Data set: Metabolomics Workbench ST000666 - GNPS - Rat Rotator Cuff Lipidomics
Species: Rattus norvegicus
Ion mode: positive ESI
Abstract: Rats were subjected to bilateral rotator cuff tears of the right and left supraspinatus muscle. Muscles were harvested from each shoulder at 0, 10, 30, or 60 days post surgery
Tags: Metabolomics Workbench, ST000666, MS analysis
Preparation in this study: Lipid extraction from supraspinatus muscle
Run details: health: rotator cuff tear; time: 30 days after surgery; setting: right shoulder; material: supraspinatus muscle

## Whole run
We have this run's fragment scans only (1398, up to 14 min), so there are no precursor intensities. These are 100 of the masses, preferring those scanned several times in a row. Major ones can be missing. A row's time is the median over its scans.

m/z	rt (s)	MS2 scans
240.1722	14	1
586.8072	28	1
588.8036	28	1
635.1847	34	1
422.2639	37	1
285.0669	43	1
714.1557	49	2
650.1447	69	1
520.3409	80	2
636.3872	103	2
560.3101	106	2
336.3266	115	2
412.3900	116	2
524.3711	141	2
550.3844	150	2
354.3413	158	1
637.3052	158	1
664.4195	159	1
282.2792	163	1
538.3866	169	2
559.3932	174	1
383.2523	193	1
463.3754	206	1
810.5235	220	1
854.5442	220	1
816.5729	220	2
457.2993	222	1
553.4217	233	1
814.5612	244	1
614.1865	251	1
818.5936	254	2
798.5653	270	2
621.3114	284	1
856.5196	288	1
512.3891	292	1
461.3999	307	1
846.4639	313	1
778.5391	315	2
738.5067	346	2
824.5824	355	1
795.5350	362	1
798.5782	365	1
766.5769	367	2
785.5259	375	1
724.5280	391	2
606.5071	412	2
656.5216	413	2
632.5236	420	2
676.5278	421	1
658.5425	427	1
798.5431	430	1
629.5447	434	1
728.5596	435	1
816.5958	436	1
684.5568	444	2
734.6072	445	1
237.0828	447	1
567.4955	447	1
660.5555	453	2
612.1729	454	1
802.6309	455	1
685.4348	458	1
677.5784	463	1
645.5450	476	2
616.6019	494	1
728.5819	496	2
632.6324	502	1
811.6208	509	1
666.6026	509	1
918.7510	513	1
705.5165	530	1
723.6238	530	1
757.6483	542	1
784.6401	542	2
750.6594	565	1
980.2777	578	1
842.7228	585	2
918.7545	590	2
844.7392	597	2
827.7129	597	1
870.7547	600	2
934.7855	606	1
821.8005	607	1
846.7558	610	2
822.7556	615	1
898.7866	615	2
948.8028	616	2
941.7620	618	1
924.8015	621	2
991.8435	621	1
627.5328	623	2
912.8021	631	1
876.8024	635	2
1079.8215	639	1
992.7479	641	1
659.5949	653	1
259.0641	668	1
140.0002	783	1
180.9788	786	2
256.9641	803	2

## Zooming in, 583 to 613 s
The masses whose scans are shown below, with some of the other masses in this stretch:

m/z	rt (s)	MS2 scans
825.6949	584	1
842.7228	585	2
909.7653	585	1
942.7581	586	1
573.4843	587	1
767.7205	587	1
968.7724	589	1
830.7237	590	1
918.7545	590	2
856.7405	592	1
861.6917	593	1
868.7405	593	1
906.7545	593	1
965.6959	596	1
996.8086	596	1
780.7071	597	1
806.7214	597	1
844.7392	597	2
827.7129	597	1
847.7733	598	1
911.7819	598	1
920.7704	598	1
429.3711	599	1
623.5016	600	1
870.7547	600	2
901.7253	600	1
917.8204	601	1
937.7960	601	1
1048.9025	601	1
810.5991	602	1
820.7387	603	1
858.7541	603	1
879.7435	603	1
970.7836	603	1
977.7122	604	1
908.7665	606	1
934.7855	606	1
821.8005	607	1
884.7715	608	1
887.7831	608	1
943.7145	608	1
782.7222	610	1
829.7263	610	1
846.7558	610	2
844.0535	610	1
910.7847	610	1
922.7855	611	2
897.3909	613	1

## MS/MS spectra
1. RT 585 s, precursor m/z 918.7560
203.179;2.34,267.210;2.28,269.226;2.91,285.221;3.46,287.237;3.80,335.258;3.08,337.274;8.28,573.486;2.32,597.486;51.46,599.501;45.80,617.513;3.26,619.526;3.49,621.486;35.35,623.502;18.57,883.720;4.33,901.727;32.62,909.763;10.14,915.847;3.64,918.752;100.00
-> Level 3: TG 56:9 | C59H96O6 | [M+NH4]+.
Peak formulas, by exact mass: 918.752 C59H100NO6+ (precursor) | 901.727 C59H97O6+ | 883.720 C59H95O5+ | 623.502 C41H67O4+ | 621.486 C41H65O4+ | 617.513 C39H69O5+ | 599.501 C39H67O4+ | 597.486 C39H65O4+ | 573.486 C37H65O4+ | 337.274 C21H37O3+ | 335.258 C21H35O3+ | 287.237 C20H31O+ | 285.221 C20H29O+ | 269.226 C20H29+ | 267.210 C20H27+ | 203.179 C15H23+

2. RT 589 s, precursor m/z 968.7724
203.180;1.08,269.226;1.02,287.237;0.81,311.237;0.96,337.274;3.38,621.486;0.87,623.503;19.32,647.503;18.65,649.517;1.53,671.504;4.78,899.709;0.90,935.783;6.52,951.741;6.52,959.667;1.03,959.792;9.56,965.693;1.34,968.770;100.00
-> Lipid: TG 60:12 (C63H98O6, [M+NH4]+).
Peak formulas, by exact mass: 968.770 C63H102NO6+ (precursor) | 951.741 C63H99O6+ | 899.709 C59H95O6+ | 671.504 C45H67O4+ | 649.517 C43H69O4+ | 647.503 C43H67O4+ | 623.503 C41H67O4+ | 621.486 C41H65O4+ | 337.274 C21H37O3+ | 311.237 C22H31O+ | 287.237 C20H31O+ | 269.226 C20H29+ | 203.180 C15H23+

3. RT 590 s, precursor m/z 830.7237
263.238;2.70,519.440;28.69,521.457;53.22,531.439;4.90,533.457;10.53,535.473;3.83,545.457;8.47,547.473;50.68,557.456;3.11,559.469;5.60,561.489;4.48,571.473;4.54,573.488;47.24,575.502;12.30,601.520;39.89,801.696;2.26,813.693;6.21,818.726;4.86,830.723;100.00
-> [M+NH4]+ of TG 49:4, C52H92O6 (rule-based lipid annotation). Only the total of carbons and double bonds is known.
Peak formulas, by exact mass: 830.723 C52H96NO6+ (precursor) | 801.696 C51H93O6+ | 601.520 C39H69O4+ | 575.502 C37H67O4+ | 573.488 C37H65O4+ | 571.473 C37H63O4+ | 561.489 C36H65O4+ | 557.456 C36H61O4+ | 547.473 C35H63O4+ | 545.457 C35H61O4+ | 535.473 C34H63O4+ | 533.457 C34H61O4+ | 531.439 C34H59O4+ | 521.457 C33H61O4+ | 519.440 C33H59O4+ | 263.238 C18H31O+

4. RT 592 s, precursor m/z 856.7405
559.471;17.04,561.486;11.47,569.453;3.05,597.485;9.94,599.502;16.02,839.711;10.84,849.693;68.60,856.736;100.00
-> triacylglycerol; TG 51:5; C54H94O6; [M+NH4]+. Sum composition; the individual chains are not resolved.
Peak formulas, by exact mass: 856.736 C54H98NO6+ (precursor) | 839.711 C54H95O6+ | 599.502 C39H67O4+ | 597.485 C39H65O4+ | 561.486 C36H65O4+ | 559.471 C36H63O4+

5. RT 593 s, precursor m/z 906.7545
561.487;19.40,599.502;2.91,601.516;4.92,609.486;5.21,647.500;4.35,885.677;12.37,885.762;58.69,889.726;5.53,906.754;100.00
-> [M+NH4]+ of TG 55:8, C58H96O6 (rule-based lipid annotation). Only the total of carbons and double bonds is known.
Peak formulas, by exact mass: 906.754 C58H100NO6+ (precursor) | 889.726 C58H97O6+ | 609.486 C40H65O4+ | 599.502 C39H67O4+ | 561.487 C36H65O4+

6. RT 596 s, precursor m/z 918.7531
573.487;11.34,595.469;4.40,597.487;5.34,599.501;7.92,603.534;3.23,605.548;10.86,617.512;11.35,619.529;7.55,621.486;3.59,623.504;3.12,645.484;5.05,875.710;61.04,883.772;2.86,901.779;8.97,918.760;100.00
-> Ion C59H100NO6+, likely [M+NH4]+ of C59H96O6; structure open. Class: Glycerolipids.
Peak formulas, by exact mass: 918.760 C59H100NO6+ (precursor) | 875.710 C57H95O6+ | 623.504 C41H67O4+ | 621.486 C41H65O4+ | 619.529 C39H71O5+ | 617.512 C39H69O5+ | 605.548 C39H73O4+ | 603.534 C39H71O4+ | 599.501 C39H67O4+ | 597.487 C39H65O4+ | 573.487 C37H65O4+

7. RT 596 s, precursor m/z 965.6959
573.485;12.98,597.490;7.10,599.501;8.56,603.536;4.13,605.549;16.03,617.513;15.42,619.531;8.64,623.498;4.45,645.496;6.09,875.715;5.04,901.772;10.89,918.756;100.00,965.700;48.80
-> Tentative composition C61H98KO6+. This ion alone may not settle the call. Some main peaks are unassigned, so the spectrum may be mixed.

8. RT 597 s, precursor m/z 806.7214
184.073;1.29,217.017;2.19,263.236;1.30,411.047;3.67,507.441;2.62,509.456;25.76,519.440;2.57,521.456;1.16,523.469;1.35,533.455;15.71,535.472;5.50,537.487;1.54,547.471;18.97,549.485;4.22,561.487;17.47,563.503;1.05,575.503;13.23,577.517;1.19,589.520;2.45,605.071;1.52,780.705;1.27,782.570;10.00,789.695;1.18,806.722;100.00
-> triacylglycerol; TG 47:2; C50H92O6; [M+NH4]+.
Peak formulas, by exact mass: 806.722 C50H96NO6+ (precursor) | 789.695 C50H93O6+ | 780.705 C48H94NO6+ | 589.520 C38H69O4+ | 577.517 C37H69O4+ | 575.503 C37H67O4+ | 563.503 C36H67O4+ | 561.487 C36H65O4+ | 547.471 C35H63O4+ | 537.487 C34H65O4+ | 535.472 C34H63O4+ | 533.455 C34H61O4+ | 521.456 C33H61O4+ | 519.440 C33H59O4+ | 509.456 C32H61O4+ | 507.441 C32H59O4+ | 263.236 C18H31O+

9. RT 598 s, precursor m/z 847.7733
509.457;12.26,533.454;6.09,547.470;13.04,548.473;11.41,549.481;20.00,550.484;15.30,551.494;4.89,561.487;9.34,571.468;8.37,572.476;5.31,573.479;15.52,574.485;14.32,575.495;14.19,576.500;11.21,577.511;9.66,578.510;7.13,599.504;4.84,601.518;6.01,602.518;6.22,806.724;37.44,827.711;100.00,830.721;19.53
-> Tentative composition C54H103O6+.

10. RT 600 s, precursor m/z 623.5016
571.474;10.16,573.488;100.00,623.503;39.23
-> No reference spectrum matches. Candidate ion formulas, none certain: C41H67O4+, score 0.29.

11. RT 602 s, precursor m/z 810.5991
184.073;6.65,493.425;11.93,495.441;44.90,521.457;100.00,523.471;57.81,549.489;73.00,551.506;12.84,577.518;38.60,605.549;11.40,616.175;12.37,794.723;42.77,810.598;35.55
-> Tentative composition C46H85NO8P+. This scan alone may not settle the call.
Peak formulas, by exact mass: 810.598 C46H85NO8P+ (precursor) | 605.549 C39H73O4+ | 577.518 C37H69O4+ | 551.506 C35H67O4+ | 549.489 C35H65O4+ | 523.471 C33H63O4+ | 521.457 C33H61O4+ | 495.441 C31H59O4+ | 493.425 C31H57O4+ | 184.073 C5H15NO4P+

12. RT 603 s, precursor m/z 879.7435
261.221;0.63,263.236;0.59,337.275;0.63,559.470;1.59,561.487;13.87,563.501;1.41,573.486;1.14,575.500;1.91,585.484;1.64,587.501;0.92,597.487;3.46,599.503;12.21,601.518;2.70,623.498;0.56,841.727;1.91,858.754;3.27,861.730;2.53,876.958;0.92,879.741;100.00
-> Tentative composition C57H99O6+.
Peak formulas, by exact mass: 879.741 C57H99O6+ (precursor) | 861.730 C57H97O5+ | 841.727 C54H97O6+ | 601.518 C39H69O4+ | 599.503 C39H67O4+ | 597.487 C39H65O4+ | 587.501 C38H67O4+ | 573.486 C37H65O4+ | 563.501 C36H67O4+ | 561.487 C36H65O4+ | 559.470 C36H63O4+ | 337.275 C21H37O3+ | 263.236 C18H31O+ | 261.221 C18H29O+

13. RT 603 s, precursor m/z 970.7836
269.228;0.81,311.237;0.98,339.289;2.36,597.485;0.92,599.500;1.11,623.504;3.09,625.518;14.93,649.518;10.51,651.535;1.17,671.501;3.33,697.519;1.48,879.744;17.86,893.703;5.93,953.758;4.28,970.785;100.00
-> Lipid: TG 60:11 (C63H100O6, [M+NH4]+). Sum composition; the individual chains are not resolved.
Peak formulas, by exact mass: 970.785 C63H104NO6+ (precursor) | 953.758 C63H101O6+ | 893.703 C60H93O5+ | 879.744 C57H99O6+ | 697.519 C47H69O4+ | 671.501 C45H67O4+ | 651.535 C43H71O4+ | 649.518 C43H69O4+ | 625.518 C41H69O4+ | 623.504 C41H67O4+ | 339.289 C21H39O3+ | 311.237 C22H31O+ | 269.228 C20H29+

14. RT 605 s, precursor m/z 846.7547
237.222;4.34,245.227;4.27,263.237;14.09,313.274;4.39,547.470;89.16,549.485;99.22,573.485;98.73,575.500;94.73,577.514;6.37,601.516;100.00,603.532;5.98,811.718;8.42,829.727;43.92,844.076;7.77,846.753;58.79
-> [M+NH4]+ of TG 50:3, C53H96O6 (rule-based lipid annotation).
Peak formulas, by exact mass: 846.753 C53H100NO6+ (precursor) | 829.727 C53H97O6+ | 811.718 C53H95O5+ | 313.274 C19H37O3+ | 263.237 C18H31O+ | 245.227 C18H29+ | 237.222 C16H29O+

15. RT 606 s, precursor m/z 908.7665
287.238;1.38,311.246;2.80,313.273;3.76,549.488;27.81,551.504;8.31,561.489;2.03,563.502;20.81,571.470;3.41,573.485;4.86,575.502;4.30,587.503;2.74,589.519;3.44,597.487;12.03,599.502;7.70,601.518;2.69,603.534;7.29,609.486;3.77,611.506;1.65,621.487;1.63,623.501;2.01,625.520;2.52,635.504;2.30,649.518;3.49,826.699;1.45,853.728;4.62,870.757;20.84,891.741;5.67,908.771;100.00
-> Tentative composition C58H102NO6+.
Peak formulas, by exact mass: 908.771 C58H102NO6+ (precursor) | 891.741 C58H99O6+ | 870.757 C55H100NO6+ | 853.728 C55H97O6+ | 649.518 C43H69O4+ | 635.504 C42H67O4+ | 625.520 C41H69O4+ | 623.501 C41H67O4+ | 621.487 C41H65O4+ | 611.506 C40H67O4+ | 609.486 C40H65O4+ | 603.534 C39H71O4+ | 601.518 C39H69O4+ | 599.502 C39H67O4+ | 597.487 C39H65O4+ | 589.519 C38H69O4+ | 587.503 C38H67O4+ | 575.502 C37H67O4+ | 571.470 C37H63O4+ | 563.502 C36H67O4+ | 561.489 C36H65O4+ | 551.504 C35H67O4+ | 549.488 C35H65O4+ | 313.273 C19H37O3+ | 287.238 C20H31O+

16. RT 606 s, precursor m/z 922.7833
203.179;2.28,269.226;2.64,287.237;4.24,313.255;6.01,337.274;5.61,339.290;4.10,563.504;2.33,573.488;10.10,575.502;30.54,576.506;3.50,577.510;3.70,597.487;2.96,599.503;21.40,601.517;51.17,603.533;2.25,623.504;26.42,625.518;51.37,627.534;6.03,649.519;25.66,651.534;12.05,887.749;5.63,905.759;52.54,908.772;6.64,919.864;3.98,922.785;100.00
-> Level 3: TG 56:7 | C59H100O6 | [M+NH4]+.
Peak formulas, by exact mass: 922.785 C59H104NO6+ (precursor) | 908.772 C58H102NO6+ | 905.759 C59H101O6+ | 887.749 C59H99O5+ | 651.534 C43H71O4+ | 649.519 C43H69O4+ | 627.534 C41H71O4+ | 625.518 C41H69O4+ | 623.504 C41H67O4+ | 603.533 C39H71O4+ | 601.517 C39H69O4+ | 599.503 C39H67O4+ | 597.487 C39H65O4+ | 575.502 C37H67O4+ | 573.488 C37H65O4+ | 563.504 C36H67O4+ | 339.290 C21H39O3+ | 337.274 C21H37O3+ | 313.255 C22H33O+ | 287.237 C20H31O+ | 269.226 C20H29+ | 203.179 C15H23+

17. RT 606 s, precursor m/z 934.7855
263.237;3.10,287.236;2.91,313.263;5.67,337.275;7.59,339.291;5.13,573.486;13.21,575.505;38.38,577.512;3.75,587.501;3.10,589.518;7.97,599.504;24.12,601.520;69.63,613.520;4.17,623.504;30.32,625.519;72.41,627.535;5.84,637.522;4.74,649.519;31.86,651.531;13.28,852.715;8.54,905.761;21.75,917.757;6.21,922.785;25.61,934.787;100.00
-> The ion is C60H104NO6+. Class: Glycerolipids.
Peak formulas, by exact mass: 934.787 C60H104NO6+ (precursor) | 917.757 C60H101O6+ | 905.761 C59H101O6+ | 649.519 C43H69O4+ | 637.522 C42H69O4+ | 627.535 C41H71O4+ | 625.519 C41H69O4+ | 623.504 C41H67O4+ | 613.520 C40H69O4+ | 601.520 C39H69O4+ | 599.504 C39H67O4+ | 589.518 C38H69O4+ | 587.501 C38H67O4+ | 575.505 C37H67O4+ | 573.486 C37H65O4+ | 339.291 C21H39O3+ | 337.275 C21H37O3+ | 287.236 C20H31O+ | 263.237 C18H31O+

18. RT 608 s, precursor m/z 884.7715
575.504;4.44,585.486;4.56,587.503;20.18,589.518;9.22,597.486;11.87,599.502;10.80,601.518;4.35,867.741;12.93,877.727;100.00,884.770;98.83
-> Level 3: TG 53:5 | C56H98O6 | [M+NH4]+. Only the total of carbons and double bonds is known.
Peak formulas, by exact mass: 884.770 C56H102NO6+ (precursor) | 867.741 C56H99O6+ | 601.518 C39H69O4+ | 599.502 C39H67O4+ | 597.486 C39H65O4+ | 589.518 C38H69O4+ | 587.503 C38H67O4+ | 585.486 C38H65O4+ | 575.504 C37H67O4+

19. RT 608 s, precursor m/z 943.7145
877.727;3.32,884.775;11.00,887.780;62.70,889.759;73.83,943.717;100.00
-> Elutes with scan 16, and together they fit one molecule, C59H100O6, as [M+NH4]+ there and [M+K]+ here. That would make the ion C59H100KO6+.

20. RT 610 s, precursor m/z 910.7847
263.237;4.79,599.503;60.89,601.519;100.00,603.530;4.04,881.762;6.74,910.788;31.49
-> triacylglycerol; TG 55:6; C58H100O6; [M+NH4]+. Only the total of carbons and double bonds is known.
Peak formulas, by exact mass: 910.788 C58H104NO6+ (precursor) | 881.762 C57H101O6+ | 601.519 C39H69O4+ | 599.503 C39H67O4+ | 263.237 C18H31O+

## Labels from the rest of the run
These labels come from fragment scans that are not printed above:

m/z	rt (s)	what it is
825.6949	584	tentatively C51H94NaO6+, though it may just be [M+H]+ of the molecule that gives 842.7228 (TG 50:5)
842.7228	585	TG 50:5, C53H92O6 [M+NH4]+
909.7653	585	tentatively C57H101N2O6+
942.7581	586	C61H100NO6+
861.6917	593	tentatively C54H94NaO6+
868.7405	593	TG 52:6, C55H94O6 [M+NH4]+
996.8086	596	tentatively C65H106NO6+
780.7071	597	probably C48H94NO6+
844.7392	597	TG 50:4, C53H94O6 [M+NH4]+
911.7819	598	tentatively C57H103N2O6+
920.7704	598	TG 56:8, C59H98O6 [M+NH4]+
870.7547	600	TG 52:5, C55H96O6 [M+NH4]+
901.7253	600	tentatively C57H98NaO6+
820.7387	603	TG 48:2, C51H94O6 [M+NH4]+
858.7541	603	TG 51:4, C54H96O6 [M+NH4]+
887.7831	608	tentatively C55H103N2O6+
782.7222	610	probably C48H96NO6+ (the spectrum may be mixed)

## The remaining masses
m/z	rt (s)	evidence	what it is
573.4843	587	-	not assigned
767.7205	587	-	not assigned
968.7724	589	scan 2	TG 60:12, C63H98O6 [M+NH4]+
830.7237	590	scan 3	TG 49:4, C52H92O6 [M+NH4]+
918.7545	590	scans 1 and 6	TG 56:9, C59H96O6 [M+NH4]+
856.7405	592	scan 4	TG 51:5, C54H94O6 [M+NH4]+
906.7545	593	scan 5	TG 55:8, C58H96O6 [M+NH4]+
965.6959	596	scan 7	tentatively C61H98KO6+ (the spectrum may be mixed)
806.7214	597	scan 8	TG 47:2, C50H92O6 [M+NH4]+
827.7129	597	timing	probably [M+H]+ of the molecule that gives 844.7392 (TG 50:4)
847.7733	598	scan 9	tentatively C54H103O6+
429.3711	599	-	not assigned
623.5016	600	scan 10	not assigned
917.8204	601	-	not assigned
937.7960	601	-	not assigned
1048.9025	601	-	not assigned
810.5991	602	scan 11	tentatively C46H85NO8P+
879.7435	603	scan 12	tentatively C57H99O6+
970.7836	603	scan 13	TG 60:11, C63H100O6 [M+NH4]+
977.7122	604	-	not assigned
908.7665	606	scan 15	tentatively C58H102NO6+
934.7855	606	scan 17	C60H104NO6+
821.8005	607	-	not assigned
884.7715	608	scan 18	TG 53:5, C56H98O6 [M+NH4]+
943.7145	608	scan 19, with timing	probably [M+K]+ of the molecule that gives 922.7855 (TG 56:7)
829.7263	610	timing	probably [M+H]+ of the molecule that gives 846.7558 (TG 50:3)
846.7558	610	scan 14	TG 50:3, C53H96O6 [M+NH4]+
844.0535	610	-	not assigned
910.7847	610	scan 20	TG 55:6, C58H100O6 [M+NH4]+
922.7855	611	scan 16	TG 56:7, C59H100O6 [M+NH4]+
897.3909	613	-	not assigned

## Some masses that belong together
- At 597 s, 2 masses probably come from one molecule, TG 50:4 (C53H94O6): 844.7392 [M+NH4]+ and 827.7129 [M+H]+.
- At 610 s, 2 masses probably come from one molecule, TG 50:3 (C53H96O6): 846.7558 [M+NH4]+ and 829.7263 [M+H]+.
- At 611 s, 2 masses probably come from one molecule, TG 56:7 (C59H100O6): 922.7855 [M+NH4]+ and 943.7145 [M+K]+.